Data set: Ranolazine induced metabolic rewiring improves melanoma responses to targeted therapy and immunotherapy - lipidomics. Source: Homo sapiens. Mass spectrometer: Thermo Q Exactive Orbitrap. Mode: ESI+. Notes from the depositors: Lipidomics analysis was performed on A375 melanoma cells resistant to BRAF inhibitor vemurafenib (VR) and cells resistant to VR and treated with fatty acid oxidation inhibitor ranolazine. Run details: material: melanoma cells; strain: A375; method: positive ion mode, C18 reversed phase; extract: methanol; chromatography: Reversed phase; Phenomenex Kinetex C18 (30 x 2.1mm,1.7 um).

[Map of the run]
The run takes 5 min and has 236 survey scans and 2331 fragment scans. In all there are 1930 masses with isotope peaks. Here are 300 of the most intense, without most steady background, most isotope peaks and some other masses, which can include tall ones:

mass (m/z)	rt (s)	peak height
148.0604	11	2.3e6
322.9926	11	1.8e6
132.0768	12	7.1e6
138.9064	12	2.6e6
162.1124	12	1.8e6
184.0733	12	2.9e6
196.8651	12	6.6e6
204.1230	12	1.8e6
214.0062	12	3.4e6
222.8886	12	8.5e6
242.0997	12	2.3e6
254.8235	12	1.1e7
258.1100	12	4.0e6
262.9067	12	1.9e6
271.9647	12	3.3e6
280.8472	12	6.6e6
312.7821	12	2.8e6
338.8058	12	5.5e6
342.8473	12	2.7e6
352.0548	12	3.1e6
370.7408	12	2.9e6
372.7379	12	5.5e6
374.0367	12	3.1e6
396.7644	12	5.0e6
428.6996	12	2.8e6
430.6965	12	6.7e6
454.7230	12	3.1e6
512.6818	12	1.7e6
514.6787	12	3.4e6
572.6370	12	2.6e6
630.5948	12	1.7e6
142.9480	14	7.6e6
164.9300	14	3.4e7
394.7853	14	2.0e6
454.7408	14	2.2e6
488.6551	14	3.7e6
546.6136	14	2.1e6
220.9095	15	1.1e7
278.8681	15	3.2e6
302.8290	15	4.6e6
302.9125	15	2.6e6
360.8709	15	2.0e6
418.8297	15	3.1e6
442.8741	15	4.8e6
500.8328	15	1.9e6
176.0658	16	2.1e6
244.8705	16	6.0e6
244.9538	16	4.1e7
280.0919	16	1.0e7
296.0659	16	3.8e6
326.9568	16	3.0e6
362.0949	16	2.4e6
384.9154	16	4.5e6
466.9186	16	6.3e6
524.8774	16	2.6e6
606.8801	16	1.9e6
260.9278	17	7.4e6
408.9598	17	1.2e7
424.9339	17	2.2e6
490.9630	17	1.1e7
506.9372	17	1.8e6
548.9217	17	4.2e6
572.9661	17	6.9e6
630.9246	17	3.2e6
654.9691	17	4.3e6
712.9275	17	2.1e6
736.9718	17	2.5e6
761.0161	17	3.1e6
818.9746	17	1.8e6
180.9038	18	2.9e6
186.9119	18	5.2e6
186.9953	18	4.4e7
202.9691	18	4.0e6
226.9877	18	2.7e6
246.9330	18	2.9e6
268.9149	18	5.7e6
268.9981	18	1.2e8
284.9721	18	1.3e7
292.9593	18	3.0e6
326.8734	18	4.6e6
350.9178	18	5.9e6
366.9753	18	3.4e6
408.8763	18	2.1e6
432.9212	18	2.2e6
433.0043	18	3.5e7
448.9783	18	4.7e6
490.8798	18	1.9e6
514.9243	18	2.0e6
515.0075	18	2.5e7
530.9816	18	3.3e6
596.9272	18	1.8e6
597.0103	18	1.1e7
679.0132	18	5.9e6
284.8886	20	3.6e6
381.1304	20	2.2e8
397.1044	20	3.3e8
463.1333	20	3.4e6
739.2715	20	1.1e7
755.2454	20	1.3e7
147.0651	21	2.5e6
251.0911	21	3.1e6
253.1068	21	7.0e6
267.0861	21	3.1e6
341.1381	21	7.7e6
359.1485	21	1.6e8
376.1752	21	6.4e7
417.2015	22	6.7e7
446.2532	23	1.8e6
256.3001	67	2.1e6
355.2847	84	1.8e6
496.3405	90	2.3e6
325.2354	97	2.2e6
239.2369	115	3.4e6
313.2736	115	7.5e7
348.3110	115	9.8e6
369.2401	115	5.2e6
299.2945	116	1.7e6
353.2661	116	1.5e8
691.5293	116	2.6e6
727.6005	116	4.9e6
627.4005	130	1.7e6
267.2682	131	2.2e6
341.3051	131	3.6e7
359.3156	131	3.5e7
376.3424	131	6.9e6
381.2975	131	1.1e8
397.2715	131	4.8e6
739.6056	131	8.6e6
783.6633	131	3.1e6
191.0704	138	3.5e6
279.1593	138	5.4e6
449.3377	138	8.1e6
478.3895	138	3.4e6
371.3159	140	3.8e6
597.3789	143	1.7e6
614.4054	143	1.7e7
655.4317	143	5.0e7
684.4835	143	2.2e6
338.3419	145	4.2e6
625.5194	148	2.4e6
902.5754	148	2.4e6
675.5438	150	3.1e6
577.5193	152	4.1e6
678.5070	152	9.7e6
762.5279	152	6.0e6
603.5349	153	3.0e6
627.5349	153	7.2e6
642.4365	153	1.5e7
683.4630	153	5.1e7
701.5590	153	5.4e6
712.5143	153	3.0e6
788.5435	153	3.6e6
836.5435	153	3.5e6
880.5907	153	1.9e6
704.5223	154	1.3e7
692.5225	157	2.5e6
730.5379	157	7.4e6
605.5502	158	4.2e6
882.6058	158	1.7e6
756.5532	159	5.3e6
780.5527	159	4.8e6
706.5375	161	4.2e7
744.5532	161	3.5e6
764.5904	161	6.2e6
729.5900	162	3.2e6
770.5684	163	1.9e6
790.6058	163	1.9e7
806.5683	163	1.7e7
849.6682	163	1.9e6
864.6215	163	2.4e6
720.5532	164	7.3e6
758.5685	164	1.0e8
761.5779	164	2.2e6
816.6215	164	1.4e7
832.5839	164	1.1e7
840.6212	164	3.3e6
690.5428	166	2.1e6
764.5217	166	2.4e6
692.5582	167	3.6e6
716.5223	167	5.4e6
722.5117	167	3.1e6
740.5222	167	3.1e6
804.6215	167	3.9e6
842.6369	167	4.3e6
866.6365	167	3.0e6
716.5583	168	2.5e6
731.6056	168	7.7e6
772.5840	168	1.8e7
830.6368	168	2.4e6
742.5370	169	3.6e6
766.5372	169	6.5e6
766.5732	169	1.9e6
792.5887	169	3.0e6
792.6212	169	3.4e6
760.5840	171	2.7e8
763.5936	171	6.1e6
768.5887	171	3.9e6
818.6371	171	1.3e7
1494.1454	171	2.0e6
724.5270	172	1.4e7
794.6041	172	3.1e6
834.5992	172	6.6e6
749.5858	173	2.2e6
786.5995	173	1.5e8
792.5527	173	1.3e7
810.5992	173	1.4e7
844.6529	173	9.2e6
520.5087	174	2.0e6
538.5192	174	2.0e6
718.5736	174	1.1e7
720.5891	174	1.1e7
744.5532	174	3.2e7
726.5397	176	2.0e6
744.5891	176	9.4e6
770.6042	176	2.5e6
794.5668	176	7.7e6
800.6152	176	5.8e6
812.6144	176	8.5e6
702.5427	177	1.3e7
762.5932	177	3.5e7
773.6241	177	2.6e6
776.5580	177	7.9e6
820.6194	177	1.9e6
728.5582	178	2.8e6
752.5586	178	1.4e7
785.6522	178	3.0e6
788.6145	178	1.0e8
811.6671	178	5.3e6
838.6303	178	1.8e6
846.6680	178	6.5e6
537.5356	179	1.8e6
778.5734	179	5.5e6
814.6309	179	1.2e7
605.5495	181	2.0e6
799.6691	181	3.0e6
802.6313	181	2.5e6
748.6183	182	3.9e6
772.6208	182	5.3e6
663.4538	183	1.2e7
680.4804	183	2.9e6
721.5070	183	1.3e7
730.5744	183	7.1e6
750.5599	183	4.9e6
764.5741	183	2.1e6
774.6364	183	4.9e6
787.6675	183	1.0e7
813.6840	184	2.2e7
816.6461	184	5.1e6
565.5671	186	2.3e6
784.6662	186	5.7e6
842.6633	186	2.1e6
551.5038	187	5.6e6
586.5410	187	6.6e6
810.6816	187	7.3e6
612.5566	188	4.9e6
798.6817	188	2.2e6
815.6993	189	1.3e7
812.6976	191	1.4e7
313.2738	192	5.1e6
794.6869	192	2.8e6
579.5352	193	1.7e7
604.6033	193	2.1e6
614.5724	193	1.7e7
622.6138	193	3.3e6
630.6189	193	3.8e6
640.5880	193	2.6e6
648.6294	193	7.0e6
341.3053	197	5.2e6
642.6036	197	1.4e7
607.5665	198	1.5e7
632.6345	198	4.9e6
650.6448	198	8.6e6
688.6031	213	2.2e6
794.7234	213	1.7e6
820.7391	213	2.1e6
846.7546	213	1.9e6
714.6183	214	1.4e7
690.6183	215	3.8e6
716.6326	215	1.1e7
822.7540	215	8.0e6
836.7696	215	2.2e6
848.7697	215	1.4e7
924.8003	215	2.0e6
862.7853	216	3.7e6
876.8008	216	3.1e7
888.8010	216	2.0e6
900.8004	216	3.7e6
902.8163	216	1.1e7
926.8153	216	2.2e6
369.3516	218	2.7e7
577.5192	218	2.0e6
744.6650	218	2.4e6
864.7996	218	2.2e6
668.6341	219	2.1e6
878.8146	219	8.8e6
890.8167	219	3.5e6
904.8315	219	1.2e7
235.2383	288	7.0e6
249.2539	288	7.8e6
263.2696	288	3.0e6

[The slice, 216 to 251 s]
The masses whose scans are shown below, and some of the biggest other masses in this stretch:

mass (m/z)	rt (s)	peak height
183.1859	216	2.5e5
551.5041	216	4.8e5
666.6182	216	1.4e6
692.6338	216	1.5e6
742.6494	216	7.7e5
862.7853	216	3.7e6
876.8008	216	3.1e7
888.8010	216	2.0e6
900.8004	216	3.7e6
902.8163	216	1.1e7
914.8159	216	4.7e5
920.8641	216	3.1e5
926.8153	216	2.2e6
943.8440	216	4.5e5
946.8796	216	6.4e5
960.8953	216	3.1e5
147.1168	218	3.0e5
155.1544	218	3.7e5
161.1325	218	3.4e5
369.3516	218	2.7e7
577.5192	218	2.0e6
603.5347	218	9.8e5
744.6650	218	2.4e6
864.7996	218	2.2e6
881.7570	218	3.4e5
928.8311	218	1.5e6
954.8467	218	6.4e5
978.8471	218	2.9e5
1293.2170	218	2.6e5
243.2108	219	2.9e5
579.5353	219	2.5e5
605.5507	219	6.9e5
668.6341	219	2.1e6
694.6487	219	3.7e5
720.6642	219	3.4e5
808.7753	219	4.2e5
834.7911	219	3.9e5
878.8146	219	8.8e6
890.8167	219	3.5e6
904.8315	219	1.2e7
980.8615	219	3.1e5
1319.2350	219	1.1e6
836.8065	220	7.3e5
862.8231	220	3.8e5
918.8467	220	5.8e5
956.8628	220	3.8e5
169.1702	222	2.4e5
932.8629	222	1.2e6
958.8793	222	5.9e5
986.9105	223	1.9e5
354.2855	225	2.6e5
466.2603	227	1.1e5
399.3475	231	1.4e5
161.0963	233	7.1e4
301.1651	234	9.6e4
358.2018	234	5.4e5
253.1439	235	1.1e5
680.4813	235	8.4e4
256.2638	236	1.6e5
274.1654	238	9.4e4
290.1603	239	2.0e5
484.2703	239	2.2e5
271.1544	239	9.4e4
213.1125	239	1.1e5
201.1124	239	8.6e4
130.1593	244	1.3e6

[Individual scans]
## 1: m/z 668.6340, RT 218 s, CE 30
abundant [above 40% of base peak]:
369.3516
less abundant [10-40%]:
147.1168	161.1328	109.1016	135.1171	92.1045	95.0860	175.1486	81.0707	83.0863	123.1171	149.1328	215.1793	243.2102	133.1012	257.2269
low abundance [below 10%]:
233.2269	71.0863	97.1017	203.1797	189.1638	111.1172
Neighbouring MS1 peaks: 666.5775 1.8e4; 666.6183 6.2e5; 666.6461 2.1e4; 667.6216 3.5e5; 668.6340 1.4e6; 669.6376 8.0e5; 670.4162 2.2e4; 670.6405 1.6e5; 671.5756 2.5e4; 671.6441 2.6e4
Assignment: CE 18:1, C45H78O2, [M+NH4]+; cholesteryl ester by its class-specific fragments.
Peak assignments: 71.0863: C5H11+; 81.0707: C6H9+; 83.0863: C6H11+; 95.0860: C7H11+; 97.1017: C7H13+; 109.1016: C8H13+; 111.1172: C8H15+; 123.1171: C9H15+; 133.1012: C10H13+; 135.1171: C10H15+; 147.1168: C11H15+; 149.1328: C11H17+; 161.1328: C12H17+; 175.1486: C13H19+; 203.1797: C15H23+; 233.2269: C17H29+; 257.2269: C19H29+

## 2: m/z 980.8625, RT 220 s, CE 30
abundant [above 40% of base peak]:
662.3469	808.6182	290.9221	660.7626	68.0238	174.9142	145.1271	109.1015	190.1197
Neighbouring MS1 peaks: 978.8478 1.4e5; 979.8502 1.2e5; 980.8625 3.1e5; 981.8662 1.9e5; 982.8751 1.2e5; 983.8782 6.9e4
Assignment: The ion is C61H115NNaO6+. Another ion of the same compound would help confirm this. Some main peaks are unassigned, so the spectrum may be mixed.

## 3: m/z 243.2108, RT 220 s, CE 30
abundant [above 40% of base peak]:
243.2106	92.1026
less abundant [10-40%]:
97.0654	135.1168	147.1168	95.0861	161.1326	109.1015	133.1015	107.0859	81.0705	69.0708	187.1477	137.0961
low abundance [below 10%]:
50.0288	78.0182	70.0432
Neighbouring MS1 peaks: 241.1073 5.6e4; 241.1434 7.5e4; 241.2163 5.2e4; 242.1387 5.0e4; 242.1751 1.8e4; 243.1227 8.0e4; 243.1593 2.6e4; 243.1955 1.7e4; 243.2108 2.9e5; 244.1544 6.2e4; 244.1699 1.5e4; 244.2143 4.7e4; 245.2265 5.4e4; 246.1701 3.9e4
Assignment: The ion is C18H27+. A better scan would help confirm this.
Peak assignments: 69.0708: C5H9+ (loss of C13H18); 81.0705: C6H9+ (loss of C12H18); 95.0861: C7H11+ (loss of C11H16); 107.0859: C8H11+ (loss of C10H16); 109.1015: C8H13+ (loss of C10H14); 133.1015: C10H13+ (loss of C8H14); 135.1168: C10H15+ (loss of C8H12); 147.1168: C11H15+ (loss of C7H12); 161.1326: C12H17+ (loss of C6H10); 243.2106: C18H27+ (precursor)

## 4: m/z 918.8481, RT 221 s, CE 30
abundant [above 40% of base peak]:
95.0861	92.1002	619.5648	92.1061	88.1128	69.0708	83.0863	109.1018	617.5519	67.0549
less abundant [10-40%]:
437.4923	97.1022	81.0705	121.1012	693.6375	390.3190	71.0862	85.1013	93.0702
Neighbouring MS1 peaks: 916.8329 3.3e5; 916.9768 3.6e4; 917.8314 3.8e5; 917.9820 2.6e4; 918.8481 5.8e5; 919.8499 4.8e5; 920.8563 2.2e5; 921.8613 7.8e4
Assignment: The ion is C58H112NO6+. Class: Glycerolipids.
Peak assignments: 67.0549: C5H7+; 69.0708: C5H9+; 71.0862: C5H11+; 81.0705: C6H9+; 83.0863: C6H11+; 85.1013: C6H13+; 93.0702: C7H9+; 95.0861: C7H11+; 97.1022: C7H13+; 109.1018: C8H13+; 121.1012: C9H13+; 390.3190: C28H40N+; 617.5519: C40H73O4+

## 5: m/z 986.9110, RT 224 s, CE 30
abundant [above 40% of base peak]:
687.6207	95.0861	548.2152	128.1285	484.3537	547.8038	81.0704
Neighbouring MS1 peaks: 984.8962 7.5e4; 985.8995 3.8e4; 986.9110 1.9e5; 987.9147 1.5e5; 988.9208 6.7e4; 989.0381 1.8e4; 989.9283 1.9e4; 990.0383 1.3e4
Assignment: Best ion formula, uncertain: C63H120NO6+. Class: Glycerolipids.
Peak assignments: 81.0704: C6H9+; 95.0861: C7H11+; 687.6207: C44H81NO4+•

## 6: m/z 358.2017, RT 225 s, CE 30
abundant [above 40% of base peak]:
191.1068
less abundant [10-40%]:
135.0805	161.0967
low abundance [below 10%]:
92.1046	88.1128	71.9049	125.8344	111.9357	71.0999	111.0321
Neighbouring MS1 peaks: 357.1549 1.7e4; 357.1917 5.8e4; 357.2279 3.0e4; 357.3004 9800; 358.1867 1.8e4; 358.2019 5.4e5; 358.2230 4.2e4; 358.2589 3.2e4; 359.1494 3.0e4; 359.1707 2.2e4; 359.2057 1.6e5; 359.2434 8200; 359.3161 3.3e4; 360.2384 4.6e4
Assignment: C21H24O4, seen as [M+NH4]+; assigned to Bisphenol A diglycidyl ether, CC(C)(c1ccc(OCC2CO2)cc1)c1ccc(OCC2CO2)cc1. Class: Benzene and substituted derivatives.
Possible structures for C21H24O4 [M+NH4]+ (probability): Bisphenol A diglycidyl ether, CC(C)(c1ccc(OCC2CO2)cc1)c1ccc(OCC2CO2)cc1 0.93; none of these 0.07
Peak assignments: 135.0805: C9H11O+; 161.0967: C11H13O+ (loss of C10H15NO3); 191.1068: C12H15O2+ (loss of C9H13NO2)

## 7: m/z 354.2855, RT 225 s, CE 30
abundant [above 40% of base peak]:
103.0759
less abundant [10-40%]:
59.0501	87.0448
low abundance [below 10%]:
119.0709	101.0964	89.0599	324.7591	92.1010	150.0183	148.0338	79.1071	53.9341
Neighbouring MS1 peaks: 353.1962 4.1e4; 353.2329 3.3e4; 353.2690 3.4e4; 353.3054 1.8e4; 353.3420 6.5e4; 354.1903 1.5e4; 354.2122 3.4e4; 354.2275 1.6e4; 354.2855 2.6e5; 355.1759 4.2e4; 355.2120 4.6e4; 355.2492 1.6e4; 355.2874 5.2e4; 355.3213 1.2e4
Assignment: Ion C17H40NO6+, likely [M+NH4]+ of C17H36O6; structure open. Class: Organooxygen compounds.
Possible structures for C17H36O6 [M+NH4]+ (probability): CCCCOCCOCCOCOCCOCCOCCCC 0.24; none of these 0.76
Peak assignments: 59.0501: C3H7O+; 87.0448: C4H7O2+; 89.0599: C4H9O2+; 101.0964: C6H13O+; 103.0759: C5H11O2+; 119.0709: C5H11O3+

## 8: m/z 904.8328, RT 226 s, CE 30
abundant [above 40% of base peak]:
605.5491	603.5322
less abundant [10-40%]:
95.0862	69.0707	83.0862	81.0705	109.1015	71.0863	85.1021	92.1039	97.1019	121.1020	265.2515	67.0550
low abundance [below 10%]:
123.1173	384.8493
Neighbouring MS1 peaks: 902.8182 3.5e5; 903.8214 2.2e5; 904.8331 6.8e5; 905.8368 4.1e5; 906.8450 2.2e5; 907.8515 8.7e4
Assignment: The ion is C57H110NO6+. Class: Glycerolipids.
Peak assignments: 67.0550: C5H7+; 69.0707: C5H9+; 71.0863: C5H11+; 81.0705: C6H9+; 83.0862: C6H11+; 85.1021: C6H13+; 95.0862: C7H11+; 97.1019: C7H13+; 109.1015: C8H13+; 121.1020: C9H13+; 123.1173: C9H15+

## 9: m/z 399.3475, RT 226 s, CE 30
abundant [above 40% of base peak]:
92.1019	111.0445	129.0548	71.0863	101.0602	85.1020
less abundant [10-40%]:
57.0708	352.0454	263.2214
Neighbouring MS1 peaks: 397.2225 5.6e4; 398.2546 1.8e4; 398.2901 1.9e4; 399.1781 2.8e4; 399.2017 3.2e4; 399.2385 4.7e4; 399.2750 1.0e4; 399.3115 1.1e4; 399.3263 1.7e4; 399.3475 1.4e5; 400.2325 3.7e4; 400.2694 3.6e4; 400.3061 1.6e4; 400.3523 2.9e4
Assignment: The ion is C24H47O4+. Class: Fatty Acyls. The spectrum may be mixed.
Peak assignments: 57.0708: C4H9+; 71.0863: C5H11+; 85.1020: C6H13+; 101.0602: C5H9O2+; 111.0445: C6H7O2+; 129.0548: C6H9O3+

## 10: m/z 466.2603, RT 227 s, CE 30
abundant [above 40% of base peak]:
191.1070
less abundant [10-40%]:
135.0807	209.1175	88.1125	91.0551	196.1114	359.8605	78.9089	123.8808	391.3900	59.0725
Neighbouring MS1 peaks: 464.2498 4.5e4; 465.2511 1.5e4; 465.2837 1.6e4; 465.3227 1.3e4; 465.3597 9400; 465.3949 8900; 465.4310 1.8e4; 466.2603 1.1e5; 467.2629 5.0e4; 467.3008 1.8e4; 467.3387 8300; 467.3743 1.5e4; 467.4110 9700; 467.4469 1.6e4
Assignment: The ion is C28H36NO5+. Class: Benzene and substituted derivatives.
Peak assignments: 91.0551: C7H7+; 135.0807: C9H11O+; 191.1070: C12H15O2+; 196.1114: C11H16O3+•; 209.1175: C12H17O3+

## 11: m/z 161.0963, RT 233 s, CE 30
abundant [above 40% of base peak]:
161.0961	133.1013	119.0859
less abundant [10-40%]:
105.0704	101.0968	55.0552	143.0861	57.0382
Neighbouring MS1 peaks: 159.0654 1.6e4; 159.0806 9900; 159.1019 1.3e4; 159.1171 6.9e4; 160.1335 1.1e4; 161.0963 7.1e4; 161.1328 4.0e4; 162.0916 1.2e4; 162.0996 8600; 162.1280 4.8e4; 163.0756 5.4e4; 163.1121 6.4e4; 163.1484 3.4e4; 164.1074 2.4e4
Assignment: The ion is C11H13O+.
Peak assignments: 55.0552: C4H7+ (loss of C7H6O); 105.0704: C8H9+ (loss of C3H4O); 119.0859: C9H11+ (loss of C2H2O); 133.1013: C10H13+ (loss of CO); 143.0861: C11H11+ (loss of H2O); 161.0961: C11H13O+ (precursor)

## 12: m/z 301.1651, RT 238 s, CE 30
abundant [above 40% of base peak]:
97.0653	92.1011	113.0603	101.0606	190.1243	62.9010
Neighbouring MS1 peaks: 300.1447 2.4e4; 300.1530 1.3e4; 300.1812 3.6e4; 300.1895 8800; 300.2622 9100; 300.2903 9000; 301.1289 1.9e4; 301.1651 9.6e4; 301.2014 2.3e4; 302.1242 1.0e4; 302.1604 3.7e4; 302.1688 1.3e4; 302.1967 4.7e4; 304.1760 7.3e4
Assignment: Best ion formula, uncertain: C15H25O6+. Another ion of the same compound would help confirm this.
Peak assignments: 97.0653: C6H9O+; 101.0606: C5H9O2+; 113.0603: C6H9O2+ (loss of C9H16O4)

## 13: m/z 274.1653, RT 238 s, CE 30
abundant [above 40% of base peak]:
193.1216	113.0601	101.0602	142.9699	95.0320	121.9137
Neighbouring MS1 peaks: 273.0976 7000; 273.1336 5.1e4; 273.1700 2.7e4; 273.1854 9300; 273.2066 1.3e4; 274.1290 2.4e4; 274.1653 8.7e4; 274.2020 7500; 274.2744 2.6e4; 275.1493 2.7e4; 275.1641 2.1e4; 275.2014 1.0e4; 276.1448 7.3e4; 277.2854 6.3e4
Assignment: Best ion formula, uncertain: C13H24NO5+. A better scan would help confirm this.

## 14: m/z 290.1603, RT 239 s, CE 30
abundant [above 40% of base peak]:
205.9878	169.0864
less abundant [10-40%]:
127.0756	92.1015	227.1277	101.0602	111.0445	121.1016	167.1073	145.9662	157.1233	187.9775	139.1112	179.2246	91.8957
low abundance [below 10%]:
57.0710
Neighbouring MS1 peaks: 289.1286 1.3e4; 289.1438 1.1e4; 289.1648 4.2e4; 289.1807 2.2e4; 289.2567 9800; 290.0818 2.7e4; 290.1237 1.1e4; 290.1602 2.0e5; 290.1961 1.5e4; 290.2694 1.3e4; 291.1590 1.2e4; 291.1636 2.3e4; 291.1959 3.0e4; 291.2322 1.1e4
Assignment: Best ion formula, uncertain: C13H24NO6+. This spectrum alone may not be enough to confirm it.

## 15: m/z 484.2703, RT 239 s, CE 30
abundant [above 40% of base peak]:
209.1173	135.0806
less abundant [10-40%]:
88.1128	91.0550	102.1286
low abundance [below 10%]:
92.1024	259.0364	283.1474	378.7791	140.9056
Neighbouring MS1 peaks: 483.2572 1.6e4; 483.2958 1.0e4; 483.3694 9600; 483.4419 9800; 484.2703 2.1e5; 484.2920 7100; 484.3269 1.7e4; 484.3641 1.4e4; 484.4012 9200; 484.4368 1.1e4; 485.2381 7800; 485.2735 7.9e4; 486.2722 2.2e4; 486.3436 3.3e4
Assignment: Best ion formula, uncertain: C28H38NO6+. Another ion of the same compound would help confirm this.
Peak assignments: 88.1128: C5H14N+; 91.0550: C7H7+; 102.1286: C6H16N+; 135.0806: C9H11O+

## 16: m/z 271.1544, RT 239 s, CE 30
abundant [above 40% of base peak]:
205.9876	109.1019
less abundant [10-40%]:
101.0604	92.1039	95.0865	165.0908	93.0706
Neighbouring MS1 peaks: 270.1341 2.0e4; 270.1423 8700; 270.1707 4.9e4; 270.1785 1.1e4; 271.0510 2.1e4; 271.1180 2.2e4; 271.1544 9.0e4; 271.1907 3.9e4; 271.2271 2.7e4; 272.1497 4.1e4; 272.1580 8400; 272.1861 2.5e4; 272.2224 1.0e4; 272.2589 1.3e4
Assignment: Best ion formula, uncertain: C14H23O5+. Another ion of the same compound would help confirm this. The spectrum may be mixed.

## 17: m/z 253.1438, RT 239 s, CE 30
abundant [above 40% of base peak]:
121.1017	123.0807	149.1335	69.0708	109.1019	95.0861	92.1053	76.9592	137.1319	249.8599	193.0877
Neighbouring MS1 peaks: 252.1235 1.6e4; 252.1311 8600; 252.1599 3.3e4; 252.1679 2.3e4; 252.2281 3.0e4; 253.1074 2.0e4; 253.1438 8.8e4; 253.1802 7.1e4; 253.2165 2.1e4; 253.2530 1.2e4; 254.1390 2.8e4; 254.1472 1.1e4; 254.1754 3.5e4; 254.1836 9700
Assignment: Best ion formula, uncertain: C14H21O4+. The spectrum may be mixed.
Possible structures for C14H20O4 [M+H]+ (probability): COC1=C(C)C(=O)C(C(=O)C(C)C)C(=O)C1(C)C 0.18; Flavesone, CC(C)C(=O)C1C(=O)C(C)(C)C(=O)C(C)(C)C1=O 0.03; none of these 0.79
Peak assignments: 69.0708: C5H9+ (loss of C9H12O4); 95.0861: C7H11+ (loss of C7H10O4); 109.1019: C8H13+ (loss of C6H8O4); 121.1017: C9H13+ (loss of C5H8O4); 123.0807: C8H11O+ (loss of C6H10O3); 149.1335: C11H17+ (loss of C3H4O4); 193.0877: C11H13O3+ (loss of C3H8O)

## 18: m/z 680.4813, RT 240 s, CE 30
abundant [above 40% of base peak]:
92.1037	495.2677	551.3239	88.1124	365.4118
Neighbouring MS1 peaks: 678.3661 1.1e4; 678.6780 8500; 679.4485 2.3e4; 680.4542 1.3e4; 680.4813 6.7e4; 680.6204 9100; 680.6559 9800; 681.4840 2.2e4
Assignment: The ion is C42H67NO4P+. Another ion of the same compound would help confirm this.

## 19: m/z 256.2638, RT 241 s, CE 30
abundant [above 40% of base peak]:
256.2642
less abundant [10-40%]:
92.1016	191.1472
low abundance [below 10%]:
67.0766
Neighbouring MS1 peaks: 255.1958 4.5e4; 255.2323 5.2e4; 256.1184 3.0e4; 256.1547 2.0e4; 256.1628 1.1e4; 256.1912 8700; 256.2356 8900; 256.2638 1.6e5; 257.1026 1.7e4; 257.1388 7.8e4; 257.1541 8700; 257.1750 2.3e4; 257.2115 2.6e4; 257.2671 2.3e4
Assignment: Best ion formula, uncertain: C16H34NO+.

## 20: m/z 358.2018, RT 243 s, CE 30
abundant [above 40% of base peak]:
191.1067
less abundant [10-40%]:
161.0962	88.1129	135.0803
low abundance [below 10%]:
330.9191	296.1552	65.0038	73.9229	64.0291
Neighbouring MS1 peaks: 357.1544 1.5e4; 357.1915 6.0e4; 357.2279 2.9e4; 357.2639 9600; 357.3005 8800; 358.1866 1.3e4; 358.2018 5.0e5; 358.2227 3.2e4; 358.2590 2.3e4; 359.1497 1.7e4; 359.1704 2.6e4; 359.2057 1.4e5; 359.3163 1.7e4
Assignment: The ion is C21H28NO4+. A better scan would help confirm this.

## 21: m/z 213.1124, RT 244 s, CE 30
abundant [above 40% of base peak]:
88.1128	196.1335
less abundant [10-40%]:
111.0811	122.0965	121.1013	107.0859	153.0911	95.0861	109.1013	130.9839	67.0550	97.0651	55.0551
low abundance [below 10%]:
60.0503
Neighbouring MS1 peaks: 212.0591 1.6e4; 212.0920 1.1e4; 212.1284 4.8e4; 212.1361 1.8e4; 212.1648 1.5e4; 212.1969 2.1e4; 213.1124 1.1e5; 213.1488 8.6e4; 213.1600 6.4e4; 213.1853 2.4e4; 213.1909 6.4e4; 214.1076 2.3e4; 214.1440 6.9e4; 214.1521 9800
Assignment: Best ion formula, uncertain: C11H17O4+. This spectrum alone may not be enough to confirm it. The spectrum may be mixed.

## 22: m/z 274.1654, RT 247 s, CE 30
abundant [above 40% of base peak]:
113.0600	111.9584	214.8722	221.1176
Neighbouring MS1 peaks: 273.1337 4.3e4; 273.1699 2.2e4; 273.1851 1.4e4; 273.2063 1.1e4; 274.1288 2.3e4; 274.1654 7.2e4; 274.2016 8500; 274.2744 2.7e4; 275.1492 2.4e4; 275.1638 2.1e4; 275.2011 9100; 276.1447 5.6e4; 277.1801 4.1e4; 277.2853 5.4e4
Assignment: Best ion formula, uncertain: C13H24NO5+. A better scan would help confirm this. The spectrum may be mixed.
Peak assignments: 113.0600: C6H9O2+ (loss of C7H15NO3); 221.1176: C13H17O3+ (loss of 2 H2O + NH3)

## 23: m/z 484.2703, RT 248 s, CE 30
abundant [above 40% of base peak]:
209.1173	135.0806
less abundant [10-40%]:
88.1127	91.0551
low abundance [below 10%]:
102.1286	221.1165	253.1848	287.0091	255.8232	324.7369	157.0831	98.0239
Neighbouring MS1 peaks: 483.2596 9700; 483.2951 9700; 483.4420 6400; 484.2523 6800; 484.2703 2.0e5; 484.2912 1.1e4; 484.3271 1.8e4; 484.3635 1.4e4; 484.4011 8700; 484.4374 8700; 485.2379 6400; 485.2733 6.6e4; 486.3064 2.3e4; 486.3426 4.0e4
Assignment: The ion is C28H38NO6+.

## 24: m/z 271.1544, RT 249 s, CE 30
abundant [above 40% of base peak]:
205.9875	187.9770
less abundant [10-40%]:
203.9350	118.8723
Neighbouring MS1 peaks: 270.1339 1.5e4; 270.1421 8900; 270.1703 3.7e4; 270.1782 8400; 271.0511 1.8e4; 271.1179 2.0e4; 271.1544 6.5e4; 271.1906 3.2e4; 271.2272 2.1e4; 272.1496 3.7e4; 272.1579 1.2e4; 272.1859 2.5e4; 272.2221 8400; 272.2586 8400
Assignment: Best ion formula, uncertain: C14H23O5+. Another ion of the same compound would help confirm this. Some main peaks are unassigned, so the spectrum may be mixed. The spectrum may be mixed.

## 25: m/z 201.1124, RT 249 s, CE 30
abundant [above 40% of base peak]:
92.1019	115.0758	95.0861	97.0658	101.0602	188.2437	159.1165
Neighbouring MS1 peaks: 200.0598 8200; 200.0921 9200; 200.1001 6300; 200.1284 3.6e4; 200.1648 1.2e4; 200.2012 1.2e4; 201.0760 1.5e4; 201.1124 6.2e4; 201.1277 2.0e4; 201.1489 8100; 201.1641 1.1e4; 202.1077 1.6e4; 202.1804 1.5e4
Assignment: Best ion formula, uncertain: C10H17O4+. The spectrum may be mixed.
Peak assignments: 95.0861: C7H11+ (loss of C3H6O4); 97.0658: C6H9O+ (loss of C4H8O3); 101.0602: C5H9O2+ (loss of C5H8O2); 115.0758: C6H11O2+ (loss of C4H6O2)

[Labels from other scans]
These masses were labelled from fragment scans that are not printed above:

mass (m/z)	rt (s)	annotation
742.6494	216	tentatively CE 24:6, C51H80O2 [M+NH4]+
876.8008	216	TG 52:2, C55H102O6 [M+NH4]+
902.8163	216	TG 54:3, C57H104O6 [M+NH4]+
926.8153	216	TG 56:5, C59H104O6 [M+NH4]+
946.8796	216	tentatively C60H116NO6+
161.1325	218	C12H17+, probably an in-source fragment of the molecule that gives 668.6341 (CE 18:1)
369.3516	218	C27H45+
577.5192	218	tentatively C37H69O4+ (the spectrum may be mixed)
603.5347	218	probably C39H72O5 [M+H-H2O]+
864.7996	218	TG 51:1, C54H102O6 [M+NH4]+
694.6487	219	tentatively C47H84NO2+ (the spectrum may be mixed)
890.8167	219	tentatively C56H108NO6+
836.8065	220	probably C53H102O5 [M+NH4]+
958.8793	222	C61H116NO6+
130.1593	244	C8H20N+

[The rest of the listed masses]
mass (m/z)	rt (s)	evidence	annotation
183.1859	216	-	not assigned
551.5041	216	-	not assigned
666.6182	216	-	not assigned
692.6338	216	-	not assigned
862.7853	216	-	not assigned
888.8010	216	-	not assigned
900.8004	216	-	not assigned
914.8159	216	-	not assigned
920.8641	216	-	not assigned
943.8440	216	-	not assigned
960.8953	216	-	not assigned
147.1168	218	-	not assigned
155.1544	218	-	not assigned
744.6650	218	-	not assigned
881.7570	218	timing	probably [M+Na]+ of the molecule that gives 876.8008 (TG 52:2)
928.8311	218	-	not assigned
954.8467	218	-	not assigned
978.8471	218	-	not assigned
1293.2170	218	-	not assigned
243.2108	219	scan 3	probably C18H27+
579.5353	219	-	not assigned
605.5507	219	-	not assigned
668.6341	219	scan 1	CE 18:1, C45H78O2 [M+NH4]+
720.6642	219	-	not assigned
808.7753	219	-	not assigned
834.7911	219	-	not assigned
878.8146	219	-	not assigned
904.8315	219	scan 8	C57H110NO6+
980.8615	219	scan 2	probably C61H115NNaO6+ (the spectrum may be mixed)
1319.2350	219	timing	probably [2M+NH4]+ of the molecule that gives 668.6341 (CE 18:1)
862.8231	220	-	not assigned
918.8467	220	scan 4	C58H112NO6+
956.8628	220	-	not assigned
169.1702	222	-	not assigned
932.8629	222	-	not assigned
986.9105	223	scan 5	tentatively C63H120NO6+
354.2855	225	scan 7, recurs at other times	probably C17H36O6 [M+NH4]+ (perhaps background, or a peak's tail)
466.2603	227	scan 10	C28H36NO5+
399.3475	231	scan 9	C24H47O4+ (the spectrum may be mixed)
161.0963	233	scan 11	C11H13O+
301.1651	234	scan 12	tentatively C15H25O6+
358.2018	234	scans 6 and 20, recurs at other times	Bisphenol A diglycidyl ether, C21H24O4 [M+NH4]+, usually a lab contaminant (perhaps background, or a peak's tail)
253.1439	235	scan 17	tentatively C14H21O4+ (the spectrum may be mixed)
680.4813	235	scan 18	probably C42H67NO4P+
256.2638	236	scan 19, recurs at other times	tentatively C16H34NO+ (perhaps background, or a peak's tail)
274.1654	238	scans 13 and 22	tentatively C13H24NO5+
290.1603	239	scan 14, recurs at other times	tentatively C13H24NO6+ (perhaps background, or a peak's tail)
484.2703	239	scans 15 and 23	tentatively C28H38NO6+
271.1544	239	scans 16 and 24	tentatively C14H23O5+ (the spectrum may be mixed)
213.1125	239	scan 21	tentatively C11H17O4+ (the spectrum may be mixed)
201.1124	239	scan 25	tentatively C10H17O4+ (the spectrum may be mixed)

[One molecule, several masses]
- At 216 s, 2 masses probably come from one molecule, TG 52:2 (C55H102O6): 876.8008 [M+NH4]+ and 881.7570 [M+Na]+.
- At 219 s, 3 masses probably come from one molecule, CE 18:1 (C45H78O2): 668.6341 [M+NH4]+, 1319.2350 [2M+NH4]+ and 161.1325 fragment.